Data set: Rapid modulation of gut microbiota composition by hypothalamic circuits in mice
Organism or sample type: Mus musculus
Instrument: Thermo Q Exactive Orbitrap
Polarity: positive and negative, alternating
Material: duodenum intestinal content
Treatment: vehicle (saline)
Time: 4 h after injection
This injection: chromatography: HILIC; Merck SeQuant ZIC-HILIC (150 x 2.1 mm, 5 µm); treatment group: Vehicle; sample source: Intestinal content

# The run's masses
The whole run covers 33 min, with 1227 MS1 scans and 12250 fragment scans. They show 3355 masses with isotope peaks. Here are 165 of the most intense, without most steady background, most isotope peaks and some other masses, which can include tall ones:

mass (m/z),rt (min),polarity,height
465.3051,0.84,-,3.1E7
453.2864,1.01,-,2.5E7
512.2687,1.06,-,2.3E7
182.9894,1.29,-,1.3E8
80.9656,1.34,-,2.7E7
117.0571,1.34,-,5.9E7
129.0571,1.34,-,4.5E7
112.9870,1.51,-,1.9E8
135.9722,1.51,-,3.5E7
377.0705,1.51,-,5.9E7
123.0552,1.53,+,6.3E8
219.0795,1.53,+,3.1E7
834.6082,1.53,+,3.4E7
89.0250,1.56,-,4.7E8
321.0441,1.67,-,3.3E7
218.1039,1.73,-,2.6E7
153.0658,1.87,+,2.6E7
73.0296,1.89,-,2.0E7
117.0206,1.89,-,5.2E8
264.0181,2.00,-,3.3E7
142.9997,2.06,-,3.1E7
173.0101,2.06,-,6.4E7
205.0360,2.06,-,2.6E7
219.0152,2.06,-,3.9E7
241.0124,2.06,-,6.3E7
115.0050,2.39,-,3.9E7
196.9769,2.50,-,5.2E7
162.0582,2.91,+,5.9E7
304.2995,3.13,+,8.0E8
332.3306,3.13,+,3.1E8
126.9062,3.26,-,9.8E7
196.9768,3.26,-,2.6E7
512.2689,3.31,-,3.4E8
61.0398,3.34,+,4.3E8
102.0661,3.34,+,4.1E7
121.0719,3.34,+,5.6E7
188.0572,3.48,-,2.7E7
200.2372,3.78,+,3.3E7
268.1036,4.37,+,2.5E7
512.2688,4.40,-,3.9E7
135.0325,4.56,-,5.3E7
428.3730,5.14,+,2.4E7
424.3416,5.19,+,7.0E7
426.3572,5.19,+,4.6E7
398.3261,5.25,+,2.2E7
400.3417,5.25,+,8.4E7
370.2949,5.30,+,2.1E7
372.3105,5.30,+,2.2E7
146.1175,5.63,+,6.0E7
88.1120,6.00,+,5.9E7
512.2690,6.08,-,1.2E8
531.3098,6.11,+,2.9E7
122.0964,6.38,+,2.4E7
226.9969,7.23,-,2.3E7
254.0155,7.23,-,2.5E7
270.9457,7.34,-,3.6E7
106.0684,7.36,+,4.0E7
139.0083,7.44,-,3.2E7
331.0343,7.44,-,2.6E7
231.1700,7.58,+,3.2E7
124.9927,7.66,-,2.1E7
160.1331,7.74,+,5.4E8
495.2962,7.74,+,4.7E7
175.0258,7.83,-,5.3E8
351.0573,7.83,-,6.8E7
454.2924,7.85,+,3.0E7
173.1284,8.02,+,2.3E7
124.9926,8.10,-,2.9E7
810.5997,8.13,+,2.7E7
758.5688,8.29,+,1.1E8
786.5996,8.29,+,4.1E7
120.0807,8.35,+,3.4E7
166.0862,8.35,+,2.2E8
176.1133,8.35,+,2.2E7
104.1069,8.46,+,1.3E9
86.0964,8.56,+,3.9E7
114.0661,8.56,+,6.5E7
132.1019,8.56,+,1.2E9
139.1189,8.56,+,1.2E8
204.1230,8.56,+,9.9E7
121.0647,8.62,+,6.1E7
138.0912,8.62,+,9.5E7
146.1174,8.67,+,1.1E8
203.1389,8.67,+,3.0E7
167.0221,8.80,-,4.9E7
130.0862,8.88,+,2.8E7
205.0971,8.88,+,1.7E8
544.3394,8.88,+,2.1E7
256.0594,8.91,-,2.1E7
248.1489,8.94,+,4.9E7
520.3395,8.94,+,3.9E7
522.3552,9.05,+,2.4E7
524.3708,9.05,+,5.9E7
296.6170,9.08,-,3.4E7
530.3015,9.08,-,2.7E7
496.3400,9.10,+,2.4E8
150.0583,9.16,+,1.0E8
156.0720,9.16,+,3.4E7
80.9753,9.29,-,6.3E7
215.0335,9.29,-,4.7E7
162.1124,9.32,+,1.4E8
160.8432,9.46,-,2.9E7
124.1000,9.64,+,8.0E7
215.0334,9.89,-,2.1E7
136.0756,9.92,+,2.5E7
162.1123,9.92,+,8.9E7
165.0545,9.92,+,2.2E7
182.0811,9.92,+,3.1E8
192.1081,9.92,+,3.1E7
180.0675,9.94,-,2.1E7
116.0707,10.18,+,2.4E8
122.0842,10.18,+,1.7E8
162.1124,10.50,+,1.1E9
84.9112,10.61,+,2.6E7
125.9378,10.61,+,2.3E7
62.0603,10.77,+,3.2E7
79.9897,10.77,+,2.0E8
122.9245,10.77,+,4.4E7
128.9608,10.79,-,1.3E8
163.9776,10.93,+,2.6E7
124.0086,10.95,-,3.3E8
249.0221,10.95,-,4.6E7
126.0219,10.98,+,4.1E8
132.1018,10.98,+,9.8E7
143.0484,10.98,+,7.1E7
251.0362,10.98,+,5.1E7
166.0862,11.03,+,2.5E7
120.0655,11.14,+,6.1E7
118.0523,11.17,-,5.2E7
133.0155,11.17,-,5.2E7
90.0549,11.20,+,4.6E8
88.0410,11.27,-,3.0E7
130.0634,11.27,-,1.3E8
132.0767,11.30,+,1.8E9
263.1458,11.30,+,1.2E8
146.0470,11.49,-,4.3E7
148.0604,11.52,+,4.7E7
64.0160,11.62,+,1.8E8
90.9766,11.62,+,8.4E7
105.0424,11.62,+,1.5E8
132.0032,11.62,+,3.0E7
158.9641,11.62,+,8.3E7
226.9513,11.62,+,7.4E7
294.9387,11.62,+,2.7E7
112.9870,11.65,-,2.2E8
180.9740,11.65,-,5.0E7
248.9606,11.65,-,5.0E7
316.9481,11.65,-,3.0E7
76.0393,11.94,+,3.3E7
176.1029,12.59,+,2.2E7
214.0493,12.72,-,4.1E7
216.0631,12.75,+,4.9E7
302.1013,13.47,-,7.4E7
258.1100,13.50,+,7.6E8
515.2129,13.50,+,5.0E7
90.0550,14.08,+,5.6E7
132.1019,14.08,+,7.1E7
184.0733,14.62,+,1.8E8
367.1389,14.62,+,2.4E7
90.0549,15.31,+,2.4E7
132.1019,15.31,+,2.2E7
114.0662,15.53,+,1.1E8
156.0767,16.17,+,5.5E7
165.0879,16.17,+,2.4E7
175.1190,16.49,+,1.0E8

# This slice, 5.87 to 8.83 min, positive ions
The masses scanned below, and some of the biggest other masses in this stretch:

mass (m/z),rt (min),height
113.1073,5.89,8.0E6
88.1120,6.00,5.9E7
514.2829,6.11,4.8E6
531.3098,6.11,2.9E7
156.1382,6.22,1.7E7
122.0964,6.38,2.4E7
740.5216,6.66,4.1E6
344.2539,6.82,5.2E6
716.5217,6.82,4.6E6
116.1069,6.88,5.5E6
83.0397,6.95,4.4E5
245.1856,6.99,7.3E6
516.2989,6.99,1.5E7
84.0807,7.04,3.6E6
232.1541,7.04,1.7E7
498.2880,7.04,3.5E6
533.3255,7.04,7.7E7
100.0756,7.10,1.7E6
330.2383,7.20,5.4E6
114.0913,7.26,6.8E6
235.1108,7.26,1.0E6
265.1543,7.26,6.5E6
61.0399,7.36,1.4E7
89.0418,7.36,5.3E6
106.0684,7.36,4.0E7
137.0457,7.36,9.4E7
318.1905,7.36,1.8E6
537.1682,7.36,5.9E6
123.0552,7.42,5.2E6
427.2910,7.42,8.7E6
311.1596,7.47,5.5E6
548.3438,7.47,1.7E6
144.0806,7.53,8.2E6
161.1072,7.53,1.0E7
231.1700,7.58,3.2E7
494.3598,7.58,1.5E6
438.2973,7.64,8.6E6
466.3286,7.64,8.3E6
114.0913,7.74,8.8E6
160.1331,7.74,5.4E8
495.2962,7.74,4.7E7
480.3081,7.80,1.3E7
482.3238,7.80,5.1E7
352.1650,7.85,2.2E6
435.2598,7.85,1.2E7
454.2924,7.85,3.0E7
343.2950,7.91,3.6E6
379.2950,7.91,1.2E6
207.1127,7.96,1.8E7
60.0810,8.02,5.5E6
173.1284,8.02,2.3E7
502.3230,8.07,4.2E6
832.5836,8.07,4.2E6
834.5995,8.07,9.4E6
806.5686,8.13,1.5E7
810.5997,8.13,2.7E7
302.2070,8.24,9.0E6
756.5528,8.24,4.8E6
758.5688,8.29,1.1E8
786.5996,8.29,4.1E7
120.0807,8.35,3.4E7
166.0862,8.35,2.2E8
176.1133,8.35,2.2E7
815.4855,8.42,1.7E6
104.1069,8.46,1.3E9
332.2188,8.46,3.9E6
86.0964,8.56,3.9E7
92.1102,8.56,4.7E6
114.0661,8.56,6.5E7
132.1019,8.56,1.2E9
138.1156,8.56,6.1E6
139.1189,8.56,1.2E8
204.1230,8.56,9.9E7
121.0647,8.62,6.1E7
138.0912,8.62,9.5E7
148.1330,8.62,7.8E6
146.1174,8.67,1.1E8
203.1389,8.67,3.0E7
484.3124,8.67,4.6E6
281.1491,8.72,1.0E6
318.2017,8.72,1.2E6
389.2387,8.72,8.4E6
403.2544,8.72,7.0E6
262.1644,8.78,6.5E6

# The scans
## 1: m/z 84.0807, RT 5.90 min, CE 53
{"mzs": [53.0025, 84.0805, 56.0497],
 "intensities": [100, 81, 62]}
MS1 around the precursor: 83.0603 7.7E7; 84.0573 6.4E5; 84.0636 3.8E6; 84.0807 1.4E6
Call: The ion is C5H10N+. This scan alone may not settle the call. The spectrum may be mixed.

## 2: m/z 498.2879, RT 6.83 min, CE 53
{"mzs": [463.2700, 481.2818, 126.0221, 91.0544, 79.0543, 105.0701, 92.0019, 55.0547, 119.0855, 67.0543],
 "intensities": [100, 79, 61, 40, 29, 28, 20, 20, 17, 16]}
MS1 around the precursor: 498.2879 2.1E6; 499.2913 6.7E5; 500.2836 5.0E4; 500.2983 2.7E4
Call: Ion formula probably C26H44NO6S+. This ion alone may not settle the call. (p = 0.82)

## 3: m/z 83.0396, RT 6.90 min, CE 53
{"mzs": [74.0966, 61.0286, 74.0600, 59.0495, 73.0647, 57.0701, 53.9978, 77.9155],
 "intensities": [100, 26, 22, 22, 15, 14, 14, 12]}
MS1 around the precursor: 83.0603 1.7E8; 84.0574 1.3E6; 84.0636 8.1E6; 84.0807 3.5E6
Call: Unassigned. The spectrum may be mixed.

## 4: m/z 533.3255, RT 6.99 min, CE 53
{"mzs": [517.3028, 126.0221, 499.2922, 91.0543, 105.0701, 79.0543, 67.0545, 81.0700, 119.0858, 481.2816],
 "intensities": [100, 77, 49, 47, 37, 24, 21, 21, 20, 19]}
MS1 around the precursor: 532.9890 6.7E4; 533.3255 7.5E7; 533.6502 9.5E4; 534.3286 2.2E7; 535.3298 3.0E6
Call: Ion formula probably C26H49N2O7S+. (p = 0.71)

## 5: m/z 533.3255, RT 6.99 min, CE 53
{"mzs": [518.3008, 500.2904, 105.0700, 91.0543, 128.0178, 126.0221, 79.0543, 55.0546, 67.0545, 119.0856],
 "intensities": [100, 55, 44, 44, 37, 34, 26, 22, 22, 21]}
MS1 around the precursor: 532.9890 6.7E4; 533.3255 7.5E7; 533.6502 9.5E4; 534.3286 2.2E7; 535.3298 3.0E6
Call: Ion formula probably C26H49N2O7S+. (p = 0.53)

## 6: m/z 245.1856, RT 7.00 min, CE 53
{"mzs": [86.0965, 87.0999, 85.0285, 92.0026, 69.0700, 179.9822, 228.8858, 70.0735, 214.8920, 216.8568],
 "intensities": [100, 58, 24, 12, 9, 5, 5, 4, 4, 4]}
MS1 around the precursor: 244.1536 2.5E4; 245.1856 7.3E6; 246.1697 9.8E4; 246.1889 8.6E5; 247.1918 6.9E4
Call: Likely formula C12H24N2O3 ([M+H]+, ion C12H25N2O3+). This scan alone may not settle the call. (p = 0.72).
Possible structures for C12H24N2O3 [M+H]+ (probability):
  H-Leu-Ile-OH, CCC(C)C(NC(=O)C(N)CC(C)C)C(=O)O, p=10%
  Leucylleucine, CC(C)CC(N)C(=O)NC(CC(C)C)C(=O)O, p=8%
  H-Ile-Leu-OH, CCC(C)C(N)C(=O)NC(CC(C)C)C(=O)O, p=3%
  something else, p=79%

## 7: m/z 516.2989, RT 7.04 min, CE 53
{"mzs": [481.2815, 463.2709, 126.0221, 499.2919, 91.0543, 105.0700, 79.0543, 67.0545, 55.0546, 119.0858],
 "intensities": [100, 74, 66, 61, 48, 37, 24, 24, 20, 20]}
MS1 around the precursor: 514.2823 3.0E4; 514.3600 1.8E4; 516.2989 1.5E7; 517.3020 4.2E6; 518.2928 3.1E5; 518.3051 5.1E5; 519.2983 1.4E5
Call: Comes out with scan 4, and together they fit one molecule, C26H45NO7S, as [M+NH4]+ there and [M+H]+ here. So this ion is probably C26H46NO7S+.

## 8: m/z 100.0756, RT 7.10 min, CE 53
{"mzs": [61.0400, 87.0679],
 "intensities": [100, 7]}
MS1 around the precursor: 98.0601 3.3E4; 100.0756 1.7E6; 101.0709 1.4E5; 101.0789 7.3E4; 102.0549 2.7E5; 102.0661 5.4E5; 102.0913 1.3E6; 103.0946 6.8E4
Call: The ion is C5H10NO+. Some main peaks are unassigned, so the spectrum may be mixed.

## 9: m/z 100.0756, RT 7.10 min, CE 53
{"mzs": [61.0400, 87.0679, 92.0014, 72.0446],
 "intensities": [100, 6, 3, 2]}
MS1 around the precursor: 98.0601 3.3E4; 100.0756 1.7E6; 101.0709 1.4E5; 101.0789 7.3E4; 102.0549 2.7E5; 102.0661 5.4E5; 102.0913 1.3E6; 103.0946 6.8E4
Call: The ion is C5H10NO+. Some main peaks are unassigned, so the spectrum may be mixed.

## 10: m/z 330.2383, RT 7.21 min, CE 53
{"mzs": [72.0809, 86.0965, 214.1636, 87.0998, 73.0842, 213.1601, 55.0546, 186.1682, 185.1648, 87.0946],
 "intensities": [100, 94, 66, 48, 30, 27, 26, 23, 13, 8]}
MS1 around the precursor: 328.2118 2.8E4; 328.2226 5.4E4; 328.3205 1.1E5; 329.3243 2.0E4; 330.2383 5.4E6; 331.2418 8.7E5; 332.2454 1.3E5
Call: Likely formula C16H31N3O4 ([M+H]+, ion C16H32N3O4+). (p = 0.98).
Possible structures for C16H31N3O4 [M+H]+ (probability):
  Val-Ile-Val, CCC(C)C(NC(=O)C(N)C(C)C)C(=O)NC(C(=O)O)C(C)C, p=12%
  Val-Val-Ile, CCC(C)C(NC(=O)C(NC(=O)C(N)C(C)C)C(C)C)C(=O)O, p=10%
  Ile-Val-Val, CCC(C)C(N)C(=O)NC(C(=O)NC(C(=O)O)C(C)C)C(C)C, p=5%
  something else, p=73%

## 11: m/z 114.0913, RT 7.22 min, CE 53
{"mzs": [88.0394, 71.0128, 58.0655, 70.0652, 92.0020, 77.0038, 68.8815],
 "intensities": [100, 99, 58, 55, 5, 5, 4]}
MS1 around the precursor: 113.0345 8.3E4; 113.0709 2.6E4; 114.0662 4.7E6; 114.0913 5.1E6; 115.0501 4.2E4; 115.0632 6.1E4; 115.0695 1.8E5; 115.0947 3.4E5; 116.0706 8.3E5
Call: Likely formula C6H11NO ([M+H]+, ion C6H12NO+). Some main peaks are unassigned, so the spectrum may be mixed.

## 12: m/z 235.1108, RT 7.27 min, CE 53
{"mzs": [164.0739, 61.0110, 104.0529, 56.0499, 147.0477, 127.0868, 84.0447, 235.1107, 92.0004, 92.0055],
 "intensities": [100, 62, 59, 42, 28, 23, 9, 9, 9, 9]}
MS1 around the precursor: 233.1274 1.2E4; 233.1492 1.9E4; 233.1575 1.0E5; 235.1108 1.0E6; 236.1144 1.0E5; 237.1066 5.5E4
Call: Likely formula C9H18N2O3S ([M+H]+, ion C9H19N2O3S+). (p = 0.99).
Possible structures for C9H18N2O3S [M+H]+ (probability):
  COC(=O)C(CCSC)NC(=O)C(C)N (in silico), p=20%
  something else, p=80%

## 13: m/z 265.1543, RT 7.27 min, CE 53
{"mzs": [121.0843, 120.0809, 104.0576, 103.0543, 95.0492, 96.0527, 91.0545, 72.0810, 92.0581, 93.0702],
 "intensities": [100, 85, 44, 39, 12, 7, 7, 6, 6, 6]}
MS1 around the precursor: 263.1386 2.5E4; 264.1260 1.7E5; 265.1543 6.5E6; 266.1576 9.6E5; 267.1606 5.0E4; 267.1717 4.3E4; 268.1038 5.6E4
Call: Tentatively Phenylalanylvaline, CC(C)C(NC(=O)C(N)Cc1ccccc1)C(=O)O or a related isomer (C14H20N2O3, [M+H]+). (p = 0.62)

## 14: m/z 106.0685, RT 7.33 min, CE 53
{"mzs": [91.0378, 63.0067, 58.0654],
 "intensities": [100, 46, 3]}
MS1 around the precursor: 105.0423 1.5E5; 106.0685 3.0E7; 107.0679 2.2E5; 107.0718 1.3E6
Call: The ion is C4H12NS+. This scan alone may not settle the call. Some main peaks are unassigned, so the spectrum may be mixed.

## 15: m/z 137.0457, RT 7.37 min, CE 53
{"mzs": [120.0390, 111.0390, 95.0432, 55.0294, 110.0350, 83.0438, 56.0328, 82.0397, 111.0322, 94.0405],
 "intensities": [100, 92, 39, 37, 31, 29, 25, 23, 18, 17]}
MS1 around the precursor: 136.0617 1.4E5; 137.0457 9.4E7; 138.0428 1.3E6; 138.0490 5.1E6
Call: Likely formula C5H4N4O ([M+H]+, ion C5H5N4O+). Some main peaks are unassigned, so the spectrum may be mixed.

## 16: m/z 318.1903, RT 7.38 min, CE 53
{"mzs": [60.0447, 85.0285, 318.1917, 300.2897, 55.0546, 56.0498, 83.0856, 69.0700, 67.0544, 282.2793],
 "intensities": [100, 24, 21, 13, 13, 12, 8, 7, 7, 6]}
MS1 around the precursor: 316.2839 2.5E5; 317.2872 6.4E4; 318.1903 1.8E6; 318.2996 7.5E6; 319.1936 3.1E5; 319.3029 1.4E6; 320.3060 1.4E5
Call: Likely the lipid CAR 8:1;O2 (C15H27NO6, [M+H]+). (p = 0.77) The spectrum may be mixed.

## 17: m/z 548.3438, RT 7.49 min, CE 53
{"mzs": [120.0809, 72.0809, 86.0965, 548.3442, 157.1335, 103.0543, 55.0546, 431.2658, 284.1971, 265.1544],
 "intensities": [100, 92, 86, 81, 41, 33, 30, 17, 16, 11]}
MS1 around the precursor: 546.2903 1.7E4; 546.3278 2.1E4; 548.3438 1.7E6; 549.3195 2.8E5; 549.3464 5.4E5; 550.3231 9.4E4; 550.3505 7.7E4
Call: Ion formula probably C28H46N5O6+. (p = 0.80)

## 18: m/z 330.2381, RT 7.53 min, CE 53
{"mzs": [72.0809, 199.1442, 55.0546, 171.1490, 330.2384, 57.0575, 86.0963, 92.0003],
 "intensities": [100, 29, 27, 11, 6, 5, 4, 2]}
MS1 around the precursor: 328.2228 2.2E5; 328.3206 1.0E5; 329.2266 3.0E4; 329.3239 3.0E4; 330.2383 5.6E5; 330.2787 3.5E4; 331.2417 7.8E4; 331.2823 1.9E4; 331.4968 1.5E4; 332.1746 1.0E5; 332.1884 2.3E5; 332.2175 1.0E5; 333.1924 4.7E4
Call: Tentatively Val-Val-Ile, CCC(C)C(NC(=O)C(NC(=O)C(N)C(C)C)C(C)C)C(=O)O or a related isomer (C16H31N3O4, [M+H]+). (p = 0.52).
Possible structures for C16H31N3O4 [M+H]+ (probability):
  Val-Val-Ile, CCC(C)C(NC(=O)C(NC(=O)C(N)C(C)C)C(C)C)C(=O)O, p=21%
  Val-Ile-Val, CCC(C)C(NC(=O)C(N)C(C)C)C(=O)NC(C(=O)O)C(C)C, p=13%
  something else, p=66%

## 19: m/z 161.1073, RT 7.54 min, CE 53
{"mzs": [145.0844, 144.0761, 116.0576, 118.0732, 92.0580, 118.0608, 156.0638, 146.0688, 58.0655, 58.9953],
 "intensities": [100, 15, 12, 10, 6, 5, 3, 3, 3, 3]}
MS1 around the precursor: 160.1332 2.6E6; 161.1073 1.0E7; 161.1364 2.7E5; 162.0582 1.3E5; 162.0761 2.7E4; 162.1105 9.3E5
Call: The ion is C10H13N2+. This scan alone may not settle the call. Some main peaks are unassigned, so the spectrum may be mixed.

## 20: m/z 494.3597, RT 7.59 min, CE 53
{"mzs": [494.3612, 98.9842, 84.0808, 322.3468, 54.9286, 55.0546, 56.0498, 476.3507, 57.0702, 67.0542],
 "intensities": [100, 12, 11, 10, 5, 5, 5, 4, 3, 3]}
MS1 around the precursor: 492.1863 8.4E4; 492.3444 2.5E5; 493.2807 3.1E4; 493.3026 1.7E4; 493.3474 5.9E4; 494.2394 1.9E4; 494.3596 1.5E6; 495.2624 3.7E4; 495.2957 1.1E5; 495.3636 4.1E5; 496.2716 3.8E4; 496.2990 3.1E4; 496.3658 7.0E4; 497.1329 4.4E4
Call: Formula C25H52NO6P ([M+H]+), rings plus double bonds: 1. No structure assigned.

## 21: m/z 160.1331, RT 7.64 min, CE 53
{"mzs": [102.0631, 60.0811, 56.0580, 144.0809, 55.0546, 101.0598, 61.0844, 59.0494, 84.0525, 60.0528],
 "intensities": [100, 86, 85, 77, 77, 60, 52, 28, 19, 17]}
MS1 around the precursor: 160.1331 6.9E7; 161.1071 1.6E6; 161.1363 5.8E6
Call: The ion is C8H18NO2+. Some main peaks are unassigned, so the spectrum may be mixed.

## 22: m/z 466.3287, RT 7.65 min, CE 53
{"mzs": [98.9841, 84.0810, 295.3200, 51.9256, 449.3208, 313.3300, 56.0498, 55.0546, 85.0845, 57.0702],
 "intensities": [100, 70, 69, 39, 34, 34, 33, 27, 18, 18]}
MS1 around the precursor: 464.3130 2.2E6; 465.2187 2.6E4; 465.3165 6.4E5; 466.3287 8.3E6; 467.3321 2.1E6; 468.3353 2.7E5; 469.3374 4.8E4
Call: Likely the lipid LPE O-18:1 (C23H48NO6P, [M+H]+). This scan alone may not settle the call. (p = 0.74)

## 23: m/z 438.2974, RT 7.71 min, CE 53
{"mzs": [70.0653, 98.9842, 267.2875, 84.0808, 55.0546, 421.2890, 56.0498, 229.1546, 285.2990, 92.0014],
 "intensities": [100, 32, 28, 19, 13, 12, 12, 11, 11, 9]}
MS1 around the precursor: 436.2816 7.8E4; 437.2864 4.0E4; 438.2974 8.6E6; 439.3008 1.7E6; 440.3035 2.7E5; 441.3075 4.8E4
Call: Likely formula C21H44NO6P ([M+H]+, ion C21H45NO6P+). This scan alone may not settle the call. (p = 0.91).
Possible structures for C21H44NO6P [M+H]+ (probability):
  CCCCCCCCCCCCCCC=CNCCOP(=O)(O)OCC(O)CO (in silico), p=6%
  CCCCCCCCCCCCCCC=COCC(CO)OP(=O)(O)OCCN, p=5%
  something else, p=89%

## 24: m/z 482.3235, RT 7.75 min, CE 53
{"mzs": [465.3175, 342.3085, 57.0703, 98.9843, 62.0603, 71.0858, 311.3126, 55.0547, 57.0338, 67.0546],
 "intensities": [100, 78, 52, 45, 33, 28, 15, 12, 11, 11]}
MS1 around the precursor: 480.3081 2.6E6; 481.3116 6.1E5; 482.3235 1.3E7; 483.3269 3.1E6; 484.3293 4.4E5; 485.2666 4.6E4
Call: The ion is C23H49NO7P+. (p = 0.98)

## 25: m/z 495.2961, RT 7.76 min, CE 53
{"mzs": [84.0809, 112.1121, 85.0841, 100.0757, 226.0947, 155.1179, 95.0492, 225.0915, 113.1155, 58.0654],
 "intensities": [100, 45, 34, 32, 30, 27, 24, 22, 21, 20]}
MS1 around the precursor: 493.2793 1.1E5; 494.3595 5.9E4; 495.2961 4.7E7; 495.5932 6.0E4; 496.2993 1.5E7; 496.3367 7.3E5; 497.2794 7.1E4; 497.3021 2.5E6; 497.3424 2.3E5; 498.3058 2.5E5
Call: Likely formula C28H38N4O4 ([M+H]+, ion C28H39N4O4+). (p = 0.73)

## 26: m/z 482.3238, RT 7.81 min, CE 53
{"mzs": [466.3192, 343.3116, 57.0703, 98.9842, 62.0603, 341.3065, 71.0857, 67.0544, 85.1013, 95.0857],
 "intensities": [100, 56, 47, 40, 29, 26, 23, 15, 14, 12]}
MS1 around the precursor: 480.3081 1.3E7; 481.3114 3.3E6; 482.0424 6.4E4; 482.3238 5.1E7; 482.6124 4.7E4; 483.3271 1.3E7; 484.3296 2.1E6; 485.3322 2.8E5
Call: The ion is C23H49NO7P+.

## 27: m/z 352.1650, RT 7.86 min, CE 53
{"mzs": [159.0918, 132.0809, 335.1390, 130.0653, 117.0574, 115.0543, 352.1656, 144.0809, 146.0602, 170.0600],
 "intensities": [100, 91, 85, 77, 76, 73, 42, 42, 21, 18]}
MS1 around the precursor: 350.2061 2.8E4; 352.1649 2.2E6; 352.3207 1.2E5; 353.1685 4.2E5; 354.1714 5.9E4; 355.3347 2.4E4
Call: [M+H]+ of C20H21N3O3. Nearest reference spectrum Trp-Phe, NC(Cc1c[nH]c2ccccc12)C(=O)NC(Cc1ccccc1)C(=O)O; the fit is partial, so an isomer is as likely.

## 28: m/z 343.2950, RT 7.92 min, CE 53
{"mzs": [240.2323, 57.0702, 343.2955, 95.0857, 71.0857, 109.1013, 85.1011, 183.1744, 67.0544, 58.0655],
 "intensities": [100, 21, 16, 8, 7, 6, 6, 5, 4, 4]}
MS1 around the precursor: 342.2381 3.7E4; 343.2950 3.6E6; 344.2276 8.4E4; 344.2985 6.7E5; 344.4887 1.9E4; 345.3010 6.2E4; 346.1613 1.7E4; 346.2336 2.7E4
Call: Lauramidopropyl betaine, C19H38N2O3, [M+H]+, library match (level 2). SMILES [O-]C(=O)C[N+](C)(C)CCCNC(=O)CCCCCCCCCCC Chain isomers are possible.

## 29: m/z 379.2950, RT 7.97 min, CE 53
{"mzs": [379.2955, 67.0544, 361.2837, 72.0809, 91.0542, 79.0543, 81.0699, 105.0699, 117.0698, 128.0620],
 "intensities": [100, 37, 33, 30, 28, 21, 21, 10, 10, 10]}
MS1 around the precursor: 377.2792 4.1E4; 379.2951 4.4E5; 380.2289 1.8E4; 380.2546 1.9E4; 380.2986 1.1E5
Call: Mass differences fit H2O to 361.2837. By mass alone: 91.0542 C7H7+, 81.0699 C6H9+, 79.0543 C6H7+, 72.0809 C4H10N+, 67.0544 C5H7+.

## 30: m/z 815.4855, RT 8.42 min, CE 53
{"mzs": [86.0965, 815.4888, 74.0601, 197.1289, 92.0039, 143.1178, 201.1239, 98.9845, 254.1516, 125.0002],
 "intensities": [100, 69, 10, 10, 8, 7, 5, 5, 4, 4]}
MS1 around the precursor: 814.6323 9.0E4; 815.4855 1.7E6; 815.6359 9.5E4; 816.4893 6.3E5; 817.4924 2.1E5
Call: By mass alone: 143.1178 C7H15N2O+, 86.0965 C5H12N+, 74.0601 C3H8NO+.

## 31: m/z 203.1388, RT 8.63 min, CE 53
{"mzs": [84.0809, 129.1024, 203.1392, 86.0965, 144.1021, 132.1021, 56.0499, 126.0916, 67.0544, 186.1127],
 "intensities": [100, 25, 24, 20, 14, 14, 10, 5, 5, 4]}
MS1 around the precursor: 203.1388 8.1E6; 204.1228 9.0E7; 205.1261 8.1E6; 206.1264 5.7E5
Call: Likely N(alpha)-acetyl-lysine methyl ester, COC(=O)C(CCCCN)NC(C)=O (C9H18N2O3, [M+H]+). (p = 0.71). Likely class: Carboxylic acids and derivatives.
Possible structures for C9H18N2O3 [M+H]+ (probability):
  N(alpha)-acetyl-lysine methyl ester, COC(=O)C(CCCCN)NC(C)=O, p=71%
  something else, p=29%

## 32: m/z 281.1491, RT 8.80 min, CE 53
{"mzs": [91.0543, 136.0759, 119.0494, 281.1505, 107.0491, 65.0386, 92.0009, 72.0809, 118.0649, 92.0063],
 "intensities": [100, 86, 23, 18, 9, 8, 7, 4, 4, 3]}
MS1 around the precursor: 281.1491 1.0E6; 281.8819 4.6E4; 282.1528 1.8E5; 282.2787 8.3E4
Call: [M+H]+ of C14H20N2O4: Tyrosyl-Valine, CC(C)C(NC(=O)C(N)Cc1ccc(O)cc1)C(=O)O, or an isomer much like it. (p = 0.97)

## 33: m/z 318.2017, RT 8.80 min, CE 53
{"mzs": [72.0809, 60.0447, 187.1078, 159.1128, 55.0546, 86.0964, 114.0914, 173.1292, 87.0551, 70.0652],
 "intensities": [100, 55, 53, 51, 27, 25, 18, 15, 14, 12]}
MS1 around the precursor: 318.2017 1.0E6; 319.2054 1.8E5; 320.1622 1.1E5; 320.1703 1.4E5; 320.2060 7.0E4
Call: Likely formula C14H27N3O5 ([M+H]+, ion C14H28N3O5+). (p = 0.96).
Possible structures for C14H27N3O5 [M+H]+ (probability):
  Ser-Val-Leu, CC(C)CC(NC(=O)C(NC(=O)C(N)CO)C(C)C)C(=O)O, p=12%
  Ser-Leu-Val, CC(C)CC(NC(=O)C(N)CO)C(=O)NC(C(=O)O)C(C)C, p=6%
  Ser-Val-Ile, CCC(C)C(NC(=O)C(NC(=O)C(N)CO)C(C)C)C(=O)O, p=4%
  something else, p=78%

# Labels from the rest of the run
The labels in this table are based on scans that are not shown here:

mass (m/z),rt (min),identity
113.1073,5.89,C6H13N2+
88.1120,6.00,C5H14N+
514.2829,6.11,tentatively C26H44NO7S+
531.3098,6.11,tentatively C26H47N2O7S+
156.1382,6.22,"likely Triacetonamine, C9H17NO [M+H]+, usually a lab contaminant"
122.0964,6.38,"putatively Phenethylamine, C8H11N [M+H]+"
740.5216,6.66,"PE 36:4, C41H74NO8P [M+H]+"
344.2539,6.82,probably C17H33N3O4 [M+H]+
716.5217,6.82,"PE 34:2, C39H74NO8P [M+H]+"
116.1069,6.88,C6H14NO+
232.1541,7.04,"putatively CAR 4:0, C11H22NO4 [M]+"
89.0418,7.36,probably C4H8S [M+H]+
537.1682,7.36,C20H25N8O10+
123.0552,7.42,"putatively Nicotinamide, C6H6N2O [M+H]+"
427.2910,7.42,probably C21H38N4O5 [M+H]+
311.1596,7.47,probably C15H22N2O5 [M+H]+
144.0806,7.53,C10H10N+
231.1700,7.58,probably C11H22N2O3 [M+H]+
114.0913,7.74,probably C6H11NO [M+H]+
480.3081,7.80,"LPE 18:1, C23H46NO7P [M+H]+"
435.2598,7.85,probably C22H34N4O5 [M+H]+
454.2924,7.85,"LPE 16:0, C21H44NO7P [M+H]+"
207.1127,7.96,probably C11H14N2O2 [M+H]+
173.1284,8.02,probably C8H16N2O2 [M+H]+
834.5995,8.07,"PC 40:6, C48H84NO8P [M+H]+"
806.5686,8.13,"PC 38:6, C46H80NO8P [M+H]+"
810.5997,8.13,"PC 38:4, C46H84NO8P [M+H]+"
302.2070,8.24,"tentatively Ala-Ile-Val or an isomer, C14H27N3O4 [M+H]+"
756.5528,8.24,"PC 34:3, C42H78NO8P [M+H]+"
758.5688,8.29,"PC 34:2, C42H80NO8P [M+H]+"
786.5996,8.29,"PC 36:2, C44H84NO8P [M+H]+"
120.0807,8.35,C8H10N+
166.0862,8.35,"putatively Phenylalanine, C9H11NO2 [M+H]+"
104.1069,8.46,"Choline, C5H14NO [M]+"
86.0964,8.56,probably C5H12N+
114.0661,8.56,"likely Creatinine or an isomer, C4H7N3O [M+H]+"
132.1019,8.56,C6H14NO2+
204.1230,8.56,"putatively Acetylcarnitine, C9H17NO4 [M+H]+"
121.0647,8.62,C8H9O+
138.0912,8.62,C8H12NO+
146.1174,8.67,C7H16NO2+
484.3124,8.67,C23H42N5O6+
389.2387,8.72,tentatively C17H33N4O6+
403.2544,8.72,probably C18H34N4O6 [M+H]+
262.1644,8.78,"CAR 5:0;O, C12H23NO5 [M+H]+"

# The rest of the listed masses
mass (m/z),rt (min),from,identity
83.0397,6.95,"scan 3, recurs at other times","unknown (perhaps background, or a peak's tail)"
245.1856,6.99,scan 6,probably C12H24N2O3 [M+H]+
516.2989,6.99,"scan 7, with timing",probably [M+H]+ of the molecule that gives 533.3255 (tentatively C26H45NO7S)
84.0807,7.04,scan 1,probably C5H10N+ (the spectrum may be mixed)
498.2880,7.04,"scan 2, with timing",probably [M+H-H2O]+ of the molecule that gives 533.3255 (tentatively C26H45NO7S)
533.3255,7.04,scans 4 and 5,"tentatively C26H49N2O7S+, which with 516.2989 and 498.2880 fits [M+NH4]+ of C26H45NO7S"
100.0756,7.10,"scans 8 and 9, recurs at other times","probably C5H10NO+ (the spectrum may be mixed) (perhaps background, or a peak's tail)"
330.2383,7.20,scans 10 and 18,"tentatively Val-Val-Ile or an isomer, C16H31N3O4 [M+H]+"
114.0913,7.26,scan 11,probably C6H11NO [M+H]+ (the spectrum may be mixed)
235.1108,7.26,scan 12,probably C9H18N2O3S [M+H]+
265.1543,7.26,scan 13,"tentatively Phenylalanylvaline or an isomer, C14H20N2O3 [M+H]+"
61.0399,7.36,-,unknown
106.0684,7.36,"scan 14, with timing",probably [M+NH4]+ of the molecule that gives 89.0418 (C4H8S)
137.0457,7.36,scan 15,probably C5H4N4O [M+H]+ (the spectrum may be mixed)
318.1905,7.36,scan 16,"likely CAR 8:1;O2, C15H27NO6 [M+H]+ (the spectrum may be mixed)"
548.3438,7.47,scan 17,tentatively C28H46N5O6+
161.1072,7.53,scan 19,probably C10H13N2+ (the spectrum may be mixed)
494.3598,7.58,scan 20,probably C25H52NO6P [M+H]+
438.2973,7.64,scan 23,probably C21H44NO6P [M+H]+
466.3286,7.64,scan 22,"likely LPE O-18:1, C23H48NO6P [M+H]+"
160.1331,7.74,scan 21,probably C8H18NO2+ (the spectrum may be mixed)
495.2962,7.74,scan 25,probably C28H38N4O4 [M+H]+
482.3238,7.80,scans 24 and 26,C23H49NO7P+
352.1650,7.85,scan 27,"tentatively Trp-Phe or an isomer, C20H21N3O3 [M+H]+"
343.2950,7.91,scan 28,"putatively Lauramidopropyl betaine or an isomer, C19H38N2O3 [M+H]+, usually a lab contaminant"
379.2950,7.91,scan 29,unknown
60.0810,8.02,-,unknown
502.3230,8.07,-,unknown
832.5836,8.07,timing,probably [M+Na]+ of the molecule that gives 810.5997 (PC 38:4)
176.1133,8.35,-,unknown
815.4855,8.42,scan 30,unknown
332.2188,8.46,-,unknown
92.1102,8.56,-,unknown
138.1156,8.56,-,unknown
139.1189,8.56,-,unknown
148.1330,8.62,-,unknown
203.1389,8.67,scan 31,"likely N(alpha)-acetyl-lysine methyl ester, C9H18N2O3 [M+H]+"
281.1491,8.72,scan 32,"Tyrosyl-Valine or an isomer, C14H20N2O4 [M+H]+"
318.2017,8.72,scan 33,probably C14H27N3O5 [M+H]+

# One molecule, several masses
- At 7.04 min, 3 masses probably come from one molecule, C26H45NO7S: 533.3255 [M+NH4]+, 516.2989 [M+H]+ and 498.2880 [M+H-H2O]+.
- At 7.36 min, 2 masses probably come from one molecule, C4H8S: 89.0418 [M+H]+ and 106.0684 [M+NH4]+.
- At 8.13 min, 2 masses probably come from one molecule, PC 38:4 (C46H84NO8P): 810.5997 [M+H]+ and 832.5836 [M+Na]+.